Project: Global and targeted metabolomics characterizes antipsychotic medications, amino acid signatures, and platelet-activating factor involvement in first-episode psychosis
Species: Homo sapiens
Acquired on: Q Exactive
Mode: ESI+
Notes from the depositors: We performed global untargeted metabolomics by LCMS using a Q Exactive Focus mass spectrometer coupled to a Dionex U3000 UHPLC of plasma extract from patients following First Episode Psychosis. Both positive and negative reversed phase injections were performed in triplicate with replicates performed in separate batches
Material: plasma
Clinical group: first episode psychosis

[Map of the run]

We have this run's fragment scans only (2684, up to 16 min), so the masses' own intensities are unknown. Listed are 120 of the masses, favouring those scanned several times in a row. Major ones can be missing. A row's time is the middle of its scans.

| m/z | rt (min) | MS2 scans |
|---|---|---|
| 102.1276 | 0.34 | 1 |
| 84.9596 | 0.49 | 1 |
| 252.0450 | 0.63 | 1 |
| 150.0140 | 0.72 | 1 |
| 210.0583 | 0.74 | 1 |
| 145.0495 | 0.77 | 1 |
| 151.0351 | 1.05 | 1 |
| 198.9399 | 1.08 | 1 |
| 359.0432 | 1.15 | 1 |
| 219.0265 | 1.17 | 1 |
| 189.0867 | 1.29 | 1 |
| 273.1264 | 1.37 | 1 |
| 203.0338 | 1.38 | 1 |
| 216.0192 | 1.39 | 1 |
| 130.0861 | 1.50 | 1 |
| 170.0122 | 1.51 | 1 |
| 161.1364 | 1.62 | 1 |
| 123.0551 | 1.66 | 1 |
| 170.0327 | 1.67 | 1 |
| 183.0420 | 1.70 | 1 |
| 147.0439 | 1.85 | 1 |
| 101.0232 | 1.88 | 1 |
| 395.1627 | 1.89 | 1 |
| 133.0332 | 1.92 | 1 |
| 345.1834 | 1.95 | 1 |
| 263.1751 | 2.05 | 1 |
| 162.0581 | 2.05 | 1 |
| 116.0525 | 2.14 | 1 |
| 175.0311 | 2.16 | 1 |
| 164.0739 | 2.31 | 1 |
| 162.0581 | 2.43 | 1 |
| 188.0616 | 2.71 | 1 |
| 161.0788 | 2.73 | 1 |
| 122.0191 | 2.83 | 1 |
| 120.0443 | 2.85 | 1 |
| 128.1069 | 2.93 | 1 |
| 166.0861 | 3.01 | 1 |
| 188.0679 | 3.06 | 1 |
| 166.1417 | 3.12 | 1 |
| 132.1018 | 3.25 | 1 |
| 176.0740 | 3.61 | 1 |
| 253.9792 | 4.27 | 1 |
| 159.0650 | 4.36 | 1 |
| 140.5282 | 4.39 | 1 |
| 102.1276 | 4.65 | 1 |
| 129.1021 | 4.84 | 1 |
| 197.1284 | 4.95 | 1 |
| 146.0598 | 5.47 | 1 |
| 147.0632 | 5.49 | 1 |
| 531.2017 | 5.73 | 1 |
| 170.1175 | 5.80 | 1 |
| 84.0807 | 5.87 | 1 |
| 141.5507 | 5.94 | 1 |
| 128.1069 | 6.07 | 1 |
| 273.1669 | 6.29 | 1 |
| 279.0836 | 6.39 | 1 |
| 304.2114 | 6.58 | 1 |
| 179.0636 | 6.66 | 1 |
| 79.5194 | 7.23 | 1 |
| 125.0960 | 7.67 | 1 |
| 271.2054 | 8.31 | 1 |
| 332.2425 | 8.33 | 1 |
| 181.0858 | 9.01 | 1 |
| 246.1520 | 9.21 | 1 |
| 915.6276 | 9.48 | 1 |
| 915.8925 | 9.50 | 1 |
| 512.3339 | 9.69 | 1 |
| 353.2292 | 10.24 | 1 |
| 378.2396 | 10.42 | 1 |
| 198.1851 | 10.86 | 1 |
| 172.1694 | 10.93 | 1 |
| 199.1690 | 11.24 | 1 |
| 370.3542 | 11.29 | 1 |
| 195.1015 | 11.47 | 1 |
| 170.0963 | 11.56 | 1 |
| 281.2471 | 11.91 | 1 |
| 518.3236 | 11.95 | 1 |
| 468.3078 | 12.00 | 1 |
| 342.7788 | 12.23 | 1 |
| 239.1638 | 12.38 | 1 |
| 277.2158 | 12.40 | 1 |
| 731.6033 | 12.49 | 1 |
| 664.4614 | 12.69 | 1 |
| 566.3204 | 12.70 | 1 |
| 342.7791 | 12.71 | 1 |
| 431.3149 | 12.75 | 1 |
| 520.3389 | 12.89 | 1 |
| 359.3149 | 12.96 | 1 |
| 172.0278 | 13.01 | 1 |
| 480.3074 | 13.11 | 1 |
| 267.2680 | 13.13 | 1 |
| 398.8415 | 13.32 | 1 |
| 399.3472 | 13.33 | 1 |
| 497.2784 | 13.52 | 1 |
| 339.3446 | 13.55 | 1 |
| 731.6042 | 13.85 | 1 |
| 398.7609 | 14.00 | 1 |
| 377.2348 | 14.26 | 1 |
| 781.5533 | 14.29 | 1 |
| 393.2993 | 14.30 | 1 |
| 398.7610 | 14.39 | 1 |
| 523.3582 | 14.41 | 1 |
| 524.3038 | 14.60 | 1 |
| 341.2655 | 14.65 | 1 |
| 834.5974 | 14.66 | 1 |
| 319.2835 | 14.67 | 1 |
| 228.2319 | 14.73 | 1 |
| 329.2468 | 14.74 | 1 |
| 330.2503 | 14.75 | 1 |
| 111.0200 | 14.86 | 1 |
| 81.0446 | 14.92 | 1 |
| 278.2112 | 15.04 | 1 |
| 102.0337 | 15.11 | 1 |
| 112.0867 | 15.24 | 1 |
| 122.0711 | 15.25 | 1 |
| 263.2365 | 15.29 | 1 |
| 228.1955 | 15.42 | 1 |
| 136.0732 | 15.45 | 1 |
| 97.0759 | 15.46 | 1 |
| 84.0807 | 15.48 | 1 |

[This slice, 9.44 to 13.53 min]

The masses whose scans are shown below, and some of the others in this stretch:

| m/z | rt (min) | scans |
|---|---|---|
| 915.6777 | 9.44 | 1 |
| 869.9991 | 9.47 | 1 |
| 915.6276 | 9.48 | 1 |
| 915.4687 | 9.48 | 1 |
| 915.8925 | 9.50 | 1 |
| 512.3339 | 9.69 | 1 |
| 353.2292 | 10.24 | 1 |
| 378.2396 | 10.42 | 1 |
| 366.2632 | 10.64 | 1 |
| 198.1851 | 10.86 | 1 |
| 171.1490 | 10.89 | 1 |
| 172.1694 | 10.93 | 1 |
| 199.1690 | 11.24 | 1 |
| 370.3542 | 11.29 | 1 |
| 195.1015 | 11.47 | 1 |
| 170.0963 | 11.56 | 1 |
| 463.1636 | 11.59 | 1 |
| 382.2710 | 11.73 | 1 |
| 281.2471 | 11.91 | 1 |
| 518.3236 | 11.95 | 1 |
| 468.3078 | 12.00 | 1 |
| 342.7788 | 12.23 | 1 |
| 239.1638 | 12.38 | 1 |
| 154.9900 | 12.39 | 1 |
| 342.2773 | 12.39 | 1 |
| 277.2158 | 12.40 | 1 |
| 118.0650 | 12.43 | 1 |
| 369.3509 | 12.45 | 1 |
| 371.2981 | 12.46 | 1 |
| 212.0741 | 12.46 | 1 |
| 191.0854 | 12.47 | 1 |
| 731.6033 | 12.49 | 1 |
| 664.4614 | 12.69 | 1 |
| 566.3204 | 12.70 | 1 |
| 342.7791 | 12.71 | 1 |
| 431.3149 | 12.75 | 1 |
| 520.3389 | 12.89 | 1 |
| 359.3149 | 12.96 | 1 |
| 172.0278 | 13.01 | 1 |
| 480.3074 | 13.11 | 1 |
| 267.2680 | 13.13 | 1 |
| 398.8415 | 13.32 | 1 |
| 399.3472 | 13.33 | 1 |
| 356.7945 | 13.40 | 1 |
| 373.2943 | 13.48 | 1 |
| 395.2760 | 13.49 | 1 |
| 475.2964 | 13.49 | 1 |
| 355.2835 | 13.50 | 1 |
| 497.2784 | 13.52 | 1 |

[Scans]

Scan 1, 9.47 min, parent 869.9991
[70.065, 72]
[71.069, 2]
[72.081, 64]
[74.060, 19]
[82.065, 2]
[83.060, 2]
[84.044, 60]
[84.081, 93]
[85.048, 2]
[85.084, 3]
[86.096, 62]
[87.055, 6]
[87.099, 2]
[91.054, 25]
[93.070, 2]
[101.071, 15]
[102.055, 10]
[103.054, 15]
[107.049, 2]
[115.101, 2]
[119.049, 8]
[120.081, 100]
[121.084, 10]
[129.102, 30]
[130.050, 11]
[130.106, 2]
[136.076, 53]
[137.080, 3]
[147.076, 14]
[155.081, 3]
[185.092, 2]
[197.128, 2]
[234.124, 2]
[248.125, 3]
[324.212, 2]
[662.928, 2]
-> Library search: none. Formula: undetermined. Low-mass fragments fit 147.076 C5H11N2O3+, 136.076 C8H10NO+, 130.050 C5H8NO3+, 129.102 C6H13N2O+, 120.081 C8H10N+, 103.054 C8H7+, 102.055 C4H8NO2+, 101.071 C4H9N2O+, 91.054 C7H7+, 87.055 C3H7N2O+, 86.096 C5H12N+, 84.081 C5H10N+, 84.044 C4H6NO+, 74.060 C3H8NO+, 72.081 C4H10N+, 70.065 C4H8N+.

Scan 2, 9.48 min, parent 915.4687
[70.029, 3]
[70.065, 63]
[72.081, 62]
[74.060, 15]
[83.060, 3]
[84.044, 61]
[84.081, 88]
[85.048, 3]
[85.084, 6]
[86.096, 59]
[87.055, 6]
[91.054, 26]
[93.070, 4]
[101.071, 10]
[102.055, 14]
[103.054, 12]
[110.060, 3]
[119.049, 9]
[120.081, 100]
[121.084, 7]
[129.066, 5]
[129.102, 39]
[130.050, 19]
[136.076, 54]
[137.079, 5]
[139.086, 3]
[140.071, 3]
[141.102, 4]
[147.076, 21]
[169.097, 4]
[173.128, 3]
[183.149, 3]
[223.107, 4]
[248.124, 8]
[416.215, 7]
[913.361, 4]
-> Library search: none. Formula: undetermined. Low-mass fragments fit 147.076 C5H11N2O3+, 136.076 C8H10NO+, 130.050 C5H8NO3+, 129.102 C6H13N2O+, 129.066 C5H9N2O2+, 120.081 C8H10N+, 103.054 C8H7+, 102.055 C4H8NO2+, 101.071 C4H9N2O+, 91.054 C7H7+, 87.055 C3H7N2O+, 86.096 C5H12N+, 84.081 C5H10N+, 84.044 C4H6NO+, 74.060 C3H8NO+, 72.081 C4H10N+, 70.065 C4H8N+.

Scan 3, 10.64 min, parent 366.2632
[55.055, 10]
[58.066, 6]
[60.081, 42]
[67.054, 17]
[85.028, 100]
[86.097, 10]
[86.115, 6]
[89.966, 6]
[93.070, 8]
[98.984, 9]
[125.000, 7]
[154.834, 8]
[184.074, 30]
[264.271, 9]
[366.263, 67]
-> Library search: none. Formula: undetermined. Low-mass fragments fit 93.070 C7H9+, 86.097 C5H12N+, 85.028 C4H5O2+, 67.054 C5H7+, 60.081 C3H10N+, 58.066 C3H8N+, 55.055 C4H7+.

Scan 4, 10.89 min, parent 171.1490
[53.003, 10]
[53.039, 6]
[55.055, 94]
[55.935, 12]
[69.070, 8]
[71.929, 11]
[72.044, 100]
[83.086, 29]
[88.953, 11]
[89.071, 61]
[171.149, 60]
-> Likely formula C9H18N2O ([M+H]+, ion C9H19N2O+).
Peaks: m/z 53.003 C3HO+ | m/z 53.039 C4H5+ | m/z 55.055 C4H7+ | m/z 69.070 C5H9+ | m/z 72.044 C3H6NO+ loss of C6H13N | m/z 83.086 C6H11+ loss of C3H8N2O | m/z 89.071 C3H9N2O+ loss of C6H10 | m/z 171.149 C9H19N2O+ (precursor)
Candidates for C9H18N2O [M+H]+, with the chance of each: 3-Cyclohexyl-1,1-dimethylurea, CN(C)C(=O)NC1CCCCC1: 0.45 | none of these: 0.55

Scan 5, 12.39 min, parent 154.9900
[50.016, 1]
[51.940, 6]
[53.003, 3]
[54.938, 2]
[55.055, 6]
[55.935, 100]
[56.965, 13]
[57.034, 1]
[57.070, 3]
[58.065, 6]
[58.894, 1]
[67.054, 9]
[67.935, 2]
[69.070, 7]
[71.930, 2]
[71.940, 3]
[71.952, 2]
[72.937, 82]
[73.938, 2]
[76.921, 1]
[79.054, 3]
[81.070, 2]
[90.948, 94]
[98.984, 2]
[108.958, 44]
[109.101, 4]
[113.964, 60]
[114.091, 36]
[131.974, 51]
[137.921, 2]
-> Reads as inorganic or metal-containing ion.

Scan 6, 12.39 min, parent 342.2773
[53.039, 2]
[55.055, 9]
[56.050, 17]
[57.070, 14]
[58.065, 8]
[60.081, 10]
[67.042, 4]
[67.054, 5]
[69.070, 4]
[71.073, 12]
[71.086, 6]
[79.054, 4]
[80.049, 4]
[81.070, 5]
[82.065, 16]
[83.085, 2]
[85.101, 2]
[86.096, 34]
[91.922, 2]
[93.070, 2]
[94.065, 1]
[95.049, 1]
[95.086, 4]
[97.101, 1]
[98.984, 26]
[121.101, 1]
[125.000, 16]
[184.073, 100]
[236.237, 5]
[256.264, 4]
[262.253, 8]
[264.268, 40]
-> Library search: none. Formula: undetermined. Low-mass fragments fit 86.096 C5H12N+, 82.065 C5H8N+, 71.086 C5H11+, 60.081 C3H10N+, 58.065 C3H8N+, 57.070 C4H9+, 56.050 C3H6N+, 55.055 C4H7+.

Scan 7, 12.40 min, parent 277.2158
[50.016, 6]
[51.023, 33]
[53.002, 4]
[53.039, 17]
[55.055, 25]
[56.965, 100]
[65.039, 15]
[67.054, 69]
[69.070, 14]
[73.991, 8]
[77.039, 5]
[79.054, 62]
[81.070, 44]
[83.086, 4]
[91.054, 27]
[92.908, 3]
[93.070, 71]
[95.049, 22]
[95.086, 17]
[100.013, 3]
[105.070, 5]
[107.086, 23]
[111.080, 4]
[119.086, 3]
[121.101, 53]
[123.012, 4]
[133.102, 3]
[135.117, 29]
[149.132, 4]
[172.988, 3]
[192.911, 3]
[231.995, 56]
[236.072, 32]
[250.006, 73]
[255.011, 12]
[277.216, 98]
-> Composition C18H29O2+; not identified further.
Peaks: m/z 51.023 C4H3+ | m/z 53.039 C4H5+ | m/z 55.055 C4H7+ | m/z 65.039 C5H5+ | m/z 67.054 C5H7+ | m/z 69.070 C5H9+ | m/z 77.039 C6H5+ | m/z 79.054 C6H7+ | m/z 81.070 C6H9+ | m/z 91.054 C7H7+ | m/z 93.070 C7H9+ | m/z 95.049 C6H7O+ | m/z 95.086 C7H11+ | m/z 105.070 C8H9+ | m/z 107.086 C8H11+ | m/z 111.080 C7H11O+ | m/z 121.101 C9H13+ | m/z 135.117 C10H15+ | m/z 149.132 C11H17+ | m/z 277.216 C18H29O2+ (precursor)

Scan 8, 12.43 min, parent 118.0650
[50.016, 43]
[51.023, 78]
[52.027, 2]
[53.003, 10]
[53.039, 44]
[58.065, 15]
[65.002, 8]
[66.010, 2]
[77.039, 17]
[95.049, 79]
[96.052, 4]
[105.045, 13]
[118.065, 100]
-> Composition C8H8N+; not identified further.
Peaks: m/z 50.016 C4H2+• | m/z 51.023 C4H3+ loss of C4H5N | m/z 53.039 C4H5+ loss of C4H3N | m/z 77.039 C6H5+ loss of C2H3N | m/z 118.065 C8H8N+ (precursor)

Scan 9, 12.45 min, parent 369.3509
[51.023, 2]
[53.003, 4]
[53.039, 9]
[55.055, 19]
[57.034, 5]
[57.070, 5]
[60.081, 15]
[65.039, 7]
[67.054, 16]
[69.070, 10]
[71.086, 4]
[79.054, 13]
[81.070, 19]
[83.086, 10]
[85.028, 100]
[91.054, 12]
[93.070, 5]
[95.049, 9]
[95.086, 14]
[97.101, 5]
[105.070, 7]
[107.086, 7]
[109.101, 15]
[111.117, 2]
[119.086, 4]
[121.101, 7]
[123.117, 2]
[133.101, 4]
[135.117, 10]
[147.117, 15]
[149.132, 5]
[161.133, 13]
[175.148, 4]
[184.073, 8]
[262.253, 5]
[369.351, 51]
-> Composition C27H45+; not identified further. Likely class: Steroids and steroid derivatives.
Peaks: m/z 53.039 C4H5+ | m/z 55.055 C4H7+ | m/z 57.070 C4H9+ | m/z 65.039 C5H5+ | m/z 67.054 C5H7+ | m/z 69.070 C5H9+ | m/z 71.086 C5H11+ | m/z 79.054 C6H7+ | m/z 81.070 C6H9+ | m/z 83.086 C6H11+ | m/z 91.054 C7H7+ | m/z 93.070 C7H9+ | m/z 95.086 C7H11+ | m/z 97.101 C7H13+ | m/z 105.070 C8H9+ | m/z 107.086 C8H11+ | m/z 109.101 C8H13+ | m/z 121.101 C9H13+ | m/z 135.117 C10H15+ | m/z 147.117 C11H15+ | m/z 149.132 C11H17+ | m/z 161.133 C12H17+ | m/z 175.148 C13H19+ | m/z 369.351 C27H45+ (precursor)
Candidates, with the chance of each: Cholesterol, CC(C)CCCC(C)C1CCC2C3CC=C4CC(O)CCC4(C)C3CCC12C as [M+H-H2O]+: 0.04 | 5-beta-cholestan-3-beta,6-beta-diol, CC(C)CCCC(C)C1CCC2C3CC(O)C4CC(O)CCC4(C)C3CCC12C as [M+H-2H2O]+: 0.04 | 5alpha-Hydroxycholesterol, CC(C)CCCC(C)C1CCC2C3CCC4(O)CC(O)CCC4(C)C3CCC12C as [M+H-2H2O]+: 0.04 | none of these: 0.88

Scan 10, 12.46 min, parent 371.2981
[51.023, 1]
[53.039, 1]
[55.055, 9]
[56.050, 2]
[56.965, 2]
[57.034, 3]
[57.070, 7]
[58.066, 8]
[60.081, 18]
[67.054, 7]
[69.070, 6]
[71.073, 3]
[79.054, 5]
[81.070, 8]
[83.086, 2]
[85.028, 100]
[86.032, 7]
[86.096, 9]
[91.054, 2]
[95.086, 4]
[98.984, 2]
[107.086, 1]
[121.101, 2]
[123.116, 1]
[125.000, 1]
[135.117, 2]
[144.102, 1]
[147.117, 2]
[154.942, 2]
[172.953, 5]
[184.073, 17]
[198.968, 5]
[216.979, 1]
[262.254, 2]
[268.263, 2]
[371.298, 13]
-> Composition C21H40NO4+; not identified further. The selected precursor is its M+1 isotope peak.

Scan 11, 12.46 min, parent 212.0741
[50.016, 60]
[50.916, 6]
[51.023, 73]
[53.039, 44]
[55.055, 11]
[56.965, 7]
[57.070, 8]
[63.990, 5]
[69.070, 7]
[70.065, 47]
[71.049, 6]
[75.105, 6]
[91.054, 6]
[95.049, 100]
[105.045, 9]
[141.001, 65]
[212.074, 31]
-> Tentative composition C10H14NO2S+.
Peaks: m/z 50.016 C4H2+• | m/z 51.023 C4H3+ | m/z 53.039 C4H5+ | m/z 55.055 C4H7+ | m/z 57.070 C4H9+ | m/z 69.070 C5H9+ | m/z 70.065 C4H8N+ | m/z 71.049 C4H7O+ | m/z 91.054 C7H7+ | m/z 95.049 C6H7O+ | m/z 141.001 C6H5O2S+ loss of C4H9N | m/z 212.074 C10H14NO2S+ (precursor)
Candidates for C10H13NO2S [M+H]+, with the chance of each: 1-(benzenesulfonyl)pyrrolidine, O=S(=O)(c1ccccc1)N1CCCC1: 0.44 | none of these: 0.56

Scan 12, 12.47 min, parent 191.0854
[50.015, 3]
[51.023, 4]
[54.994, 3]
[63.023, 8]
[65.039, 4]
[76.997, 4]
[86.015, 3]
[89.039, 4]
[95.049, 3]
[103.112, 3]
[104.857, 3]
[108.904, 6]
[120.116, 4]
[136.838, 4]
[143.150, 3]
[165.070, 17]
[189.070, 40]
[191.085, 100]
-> Tentative composition C15H11+.

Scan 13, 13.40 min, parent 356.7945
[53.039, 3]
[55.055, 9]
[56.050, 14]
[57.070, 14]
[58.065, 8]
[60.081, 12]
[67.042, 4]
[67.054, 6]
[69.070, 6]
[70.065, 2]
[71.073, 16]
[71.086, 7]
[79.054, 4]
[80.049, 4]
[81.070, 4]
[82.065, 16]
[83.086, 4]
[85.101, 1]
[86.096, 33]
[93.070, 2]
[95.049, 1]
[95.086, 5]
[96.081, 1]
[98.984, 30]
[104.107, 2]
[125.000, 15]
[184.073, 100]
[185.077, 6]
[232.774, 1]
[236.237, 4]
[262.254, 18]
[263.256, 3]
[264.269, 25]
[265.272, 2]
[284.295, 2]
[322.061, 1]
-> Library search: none. Formula: undetermined. Low-mass fragments fit 95.086 C7H11+, 86.096 C5H12N+, 82.065 C5H8N+, 71.086 C5H11+, 69.070 C5H9+, 67.054 C5H7+, 60.081 C3H10N+, 58.065 C3H8N+, 57.070 C4H9+, 56.050 C3H6N+, 55.055 C4H7+.

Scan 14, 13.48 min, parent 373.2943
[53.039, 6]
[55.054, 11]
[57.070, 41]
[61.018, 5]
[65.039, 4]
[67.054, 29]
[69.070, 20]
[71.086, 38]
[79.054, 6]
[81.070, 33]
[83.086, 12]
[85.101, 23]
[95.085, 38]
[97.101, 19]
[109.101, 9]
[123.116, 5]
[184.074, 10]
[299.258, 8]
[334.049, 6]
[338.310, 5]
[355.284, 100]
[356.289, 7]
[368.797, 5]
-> A weak lead: MG 18:1;O, C21H40O5, [M+H]+.
Peaks: m/z 53.039 C4H5+ | m/z 55.054 C4H7+ | m/z 57.070 C4H9+ | m/z 65.039 C5H5+ | m/z 67.054 C5H7+ | m/z 69.070 C5H9+ | m/z 71.086 C5H11+ | m/z 79.054 C6H7+ | m/z 81.070 C6H9+ | m/z 83.086 C6H11+ | m/z 85.101 C6H13+ | m/z 95.085 C7H11+ | m/z 97.101 C7H13+ | m/z 109.101 C8H13+ | m/z 123.116 C9H15+ | m/z 299.258 C18H35O3+ loss of C3H6O2 | m/z 355.284 C21H39O4+ loss of H2O

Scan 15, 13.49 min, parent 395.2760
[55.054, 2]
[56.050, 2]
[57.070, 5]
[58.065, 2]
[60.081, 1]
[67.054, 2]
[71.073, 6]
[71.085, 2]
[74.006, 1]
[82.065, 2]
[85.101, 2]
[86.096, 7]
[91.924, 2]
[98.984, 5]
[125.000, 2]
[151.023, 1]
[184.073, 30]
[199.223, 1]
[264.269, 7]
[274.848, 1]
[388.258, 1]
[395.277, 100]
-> Elutes with scan 14, and together they fit one molecule, C21H40O5, as [M+H]+ there and [M+Na]+ here. Without that clue: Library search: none. Formula: undetermined. Low-mass fragments fit 86.096 C5H12N+, 85.101 C6H13+, 82.065 C5H8N+, 71.085 C5H11+, 67.054 C5H7+, 58.065 C3H8N+, 57.070 C4H9+, 56.050 C3H6N+, 55.054 C4H7+.

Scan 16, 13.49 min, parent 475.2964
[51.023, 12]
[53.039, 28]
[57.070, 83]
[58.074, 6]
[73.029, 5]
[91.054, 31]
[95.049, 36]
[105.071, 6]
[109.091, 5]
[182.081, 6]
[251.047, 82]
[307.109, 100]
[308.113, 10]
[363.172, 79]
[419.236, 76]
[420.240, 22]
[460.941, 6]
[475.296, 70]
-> Tentatively bis(2,4-ditert-butylphenyl) hydrogen phosphate, CC(C)(C)c1ccc(OP(=O)(O)Oc2ccc(C(C)(C)C)cc2C(C)(C)C)c(C(C)(C)C)c1 (C28H43O4P, [M+H]+). Likely class: Organic phosphoric acids and derivatives.
Peaks: m/z 51.023 C4H3+ | m/z 53.039 C4H5+ | m/z 57.070 C4H9+ | m/z 91.054 C7H7+ | m/z 95.049 C6H7O+ | m/z 105.071 C8H9+ | m/z 251.047 C12H12O4P+ | m/z 307.109 C16H20O4P+ | m/z 363.172 C20H28O4P+ | m/z 419.236 C24H36O4P+ loss of C4H8 | m/z 475.296 C28H44O4P+ (precursor)
Candidates for C28H43O4P [M+H]+, with the chance of each: bis(2,4-ditert-butylphenyl) hydrogen phosphate, CC(C)(C)c1ccc(OP(=O)(O)Oc2ccc(C(C)(C)C)cc2C(C)(C)C)c(C(C)(C)C)c1: 0.61 | CC(C)(C)CC(C)(C)c1ccc(OP(=O)(O)Oc2ccc(C(C)(C)CC(C)(C)C)cc2)cc1: 0.05 | none of these: 0.34

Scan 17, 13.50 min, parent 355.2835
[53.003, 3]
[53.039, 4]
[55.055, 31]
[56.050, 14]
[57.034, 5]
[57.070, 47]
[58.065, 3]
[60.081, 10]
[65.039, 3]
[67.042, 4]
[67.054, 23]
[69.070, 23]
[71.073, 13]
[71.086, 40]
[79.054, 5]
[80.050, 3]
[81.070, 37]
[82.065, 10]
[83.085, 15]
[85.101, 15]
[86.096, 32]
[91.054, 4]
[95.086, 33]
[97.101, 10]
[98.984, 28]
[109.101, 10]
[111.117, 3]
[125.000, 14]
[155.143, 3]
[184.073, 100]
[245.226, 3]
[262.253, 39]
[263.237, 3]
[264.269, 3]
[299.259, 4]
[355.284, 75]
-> Appears at about the same time as scan 14, and together they fit one molecule, C21H40O5, as [M+H]+ there and [M+H-H2O]+ here. Going by this scan only: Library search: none. Formula: undetermined. Low-mass fragments fit 109.101 C8H13+, 97.101 C7H13+, 95.086 C7H11+, 86.096 C5H12N+, 85.101 C6H13+, 83.085 C6H11+, 82.065 C5H8N+, 81.070 C6H9+, 71.086 C5H11+, 69.070 C5H9+, 67.054 C5H7+, 60.081 C3H10N+, 57.070 C4H9+, 57.034 C3H5O+, 56.050 C3H6N+, 55.055 C4H7+.

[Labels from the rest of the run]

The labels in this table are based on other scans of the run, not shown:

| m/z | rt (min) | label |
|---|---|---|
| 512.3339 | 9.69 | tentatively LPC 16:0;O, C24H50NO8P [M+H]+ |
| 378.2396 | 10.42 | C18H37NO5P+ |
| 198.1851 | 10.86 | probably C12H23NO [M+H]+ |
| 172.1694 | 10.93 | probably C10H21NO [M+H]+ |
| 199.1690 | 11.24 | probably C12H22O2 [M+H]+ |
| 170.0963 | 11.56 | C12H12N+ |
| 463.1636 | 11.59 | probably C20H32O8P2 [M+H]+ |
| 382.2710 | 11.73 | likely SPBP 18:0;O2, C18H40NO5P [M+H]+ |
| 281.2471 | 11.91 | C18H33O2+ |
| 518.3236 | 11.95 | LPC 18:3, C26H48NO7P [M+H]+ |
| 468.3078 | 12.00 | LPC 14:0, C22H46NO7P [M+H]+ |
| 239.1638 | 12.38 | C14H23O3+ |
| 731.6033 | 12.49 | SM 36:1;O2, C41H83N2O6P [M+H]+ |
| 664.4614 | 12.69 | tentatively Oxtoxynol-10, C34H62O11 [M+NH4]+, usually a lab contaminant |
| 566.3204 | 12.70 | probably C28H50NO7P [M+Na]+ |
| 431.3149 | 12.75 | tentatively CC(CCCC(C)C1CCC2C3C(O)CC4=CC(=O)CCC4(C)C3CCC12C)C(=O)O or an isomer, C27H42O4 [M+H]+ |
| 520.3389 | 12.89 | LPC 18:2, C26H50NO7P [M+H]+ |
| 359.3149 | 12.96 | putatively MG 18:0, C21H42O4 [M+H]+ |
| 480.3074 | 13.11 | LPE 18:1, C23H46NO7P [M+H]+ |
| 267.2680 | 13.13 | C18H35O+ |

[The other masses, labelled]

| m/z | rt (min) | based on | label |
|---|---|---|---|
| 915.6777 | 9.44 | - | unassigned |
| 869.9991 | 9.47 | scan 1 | unassigned |
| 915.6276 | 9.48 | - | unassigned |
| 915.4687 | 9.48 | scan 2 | unassigned |
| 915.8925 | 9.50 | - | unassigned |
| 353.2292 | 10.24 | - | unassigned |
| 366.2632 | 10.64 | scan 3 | unassigned |
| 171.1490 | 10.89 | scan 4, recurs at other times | probably C9H18N2O [M+H]+ (perhaps background, or a peak's tail) |
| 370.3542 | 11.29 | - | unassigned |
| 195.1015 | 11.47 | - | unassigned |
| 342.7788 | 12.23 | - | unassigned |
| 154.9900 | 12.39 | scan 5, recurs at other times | probably an inorganic or metal-containing ion (perhaps background, or a peak's tail) |
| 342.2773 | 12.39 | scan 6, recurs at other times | unassigned (perhaps background, or a peak's tail) |
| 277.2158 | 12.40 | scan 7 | C18H29O2+ |
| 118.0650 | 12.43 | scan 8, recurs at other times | C8H8N+ (perhaps background, or a peak's tail) |
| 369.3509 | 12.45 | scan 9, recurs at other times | C27H45+ (perhaps background, or a peak's tail) |
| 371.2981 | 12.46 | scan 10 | perhaps an isotope peak of C21H40NO4+ |
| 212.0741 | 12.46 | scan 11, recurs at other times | tentatively C10H14NO2S+ (perhaps background, or a peak's tail) |
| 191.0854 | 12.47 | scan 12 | tentatively C15H11+ |
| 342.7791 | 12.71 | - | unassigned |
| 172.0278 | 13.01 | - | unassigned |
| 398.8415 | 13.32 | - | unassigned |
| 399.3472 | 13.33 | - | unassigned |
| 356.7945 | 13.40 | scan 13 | unassigned |
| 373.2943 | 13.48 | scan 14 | tentatively MG 18:1;O, C21H40O5 [M+H]+ |
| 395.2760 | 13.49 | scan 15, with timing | probably [M+Na]+ of the molecule that gives 373.2943 (tentatively MG 18:1;O) |
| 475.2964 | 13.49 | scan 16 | tentatively bis(2,4-ditert-butylphenyl) hydrogen phosphate, C28H43O4P [M+H]+, usually a lab contaminant |
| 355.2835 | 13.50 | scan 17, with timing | probably [M+H-H2O]+ of the molecule that gives 373.2943 (tentatively MG 18:1;O) |
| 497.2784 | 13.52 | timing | probably [M+Na]+ of the molecule that gives 475.2964 (C28H43O4P), usually a lab contaminant |

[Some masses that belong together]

- At 13.48 min, 3 masses probably come from one molecule, tentatively MG 18:1;O (C21H40O5): 373.2943 [M+H]+, 395.2760 [M+Na]+ and 355.2835 [M+H-H2O]+.
- At 13.49 min, 2 masses probably come from one molecule, tentatively bis(2,4-ditert-butylphenyl) hydrogen phosphate (C28H43O4P), usually a lab contaminant: 475.2964 [M+H]+ and 497.2784 [M+Na]+.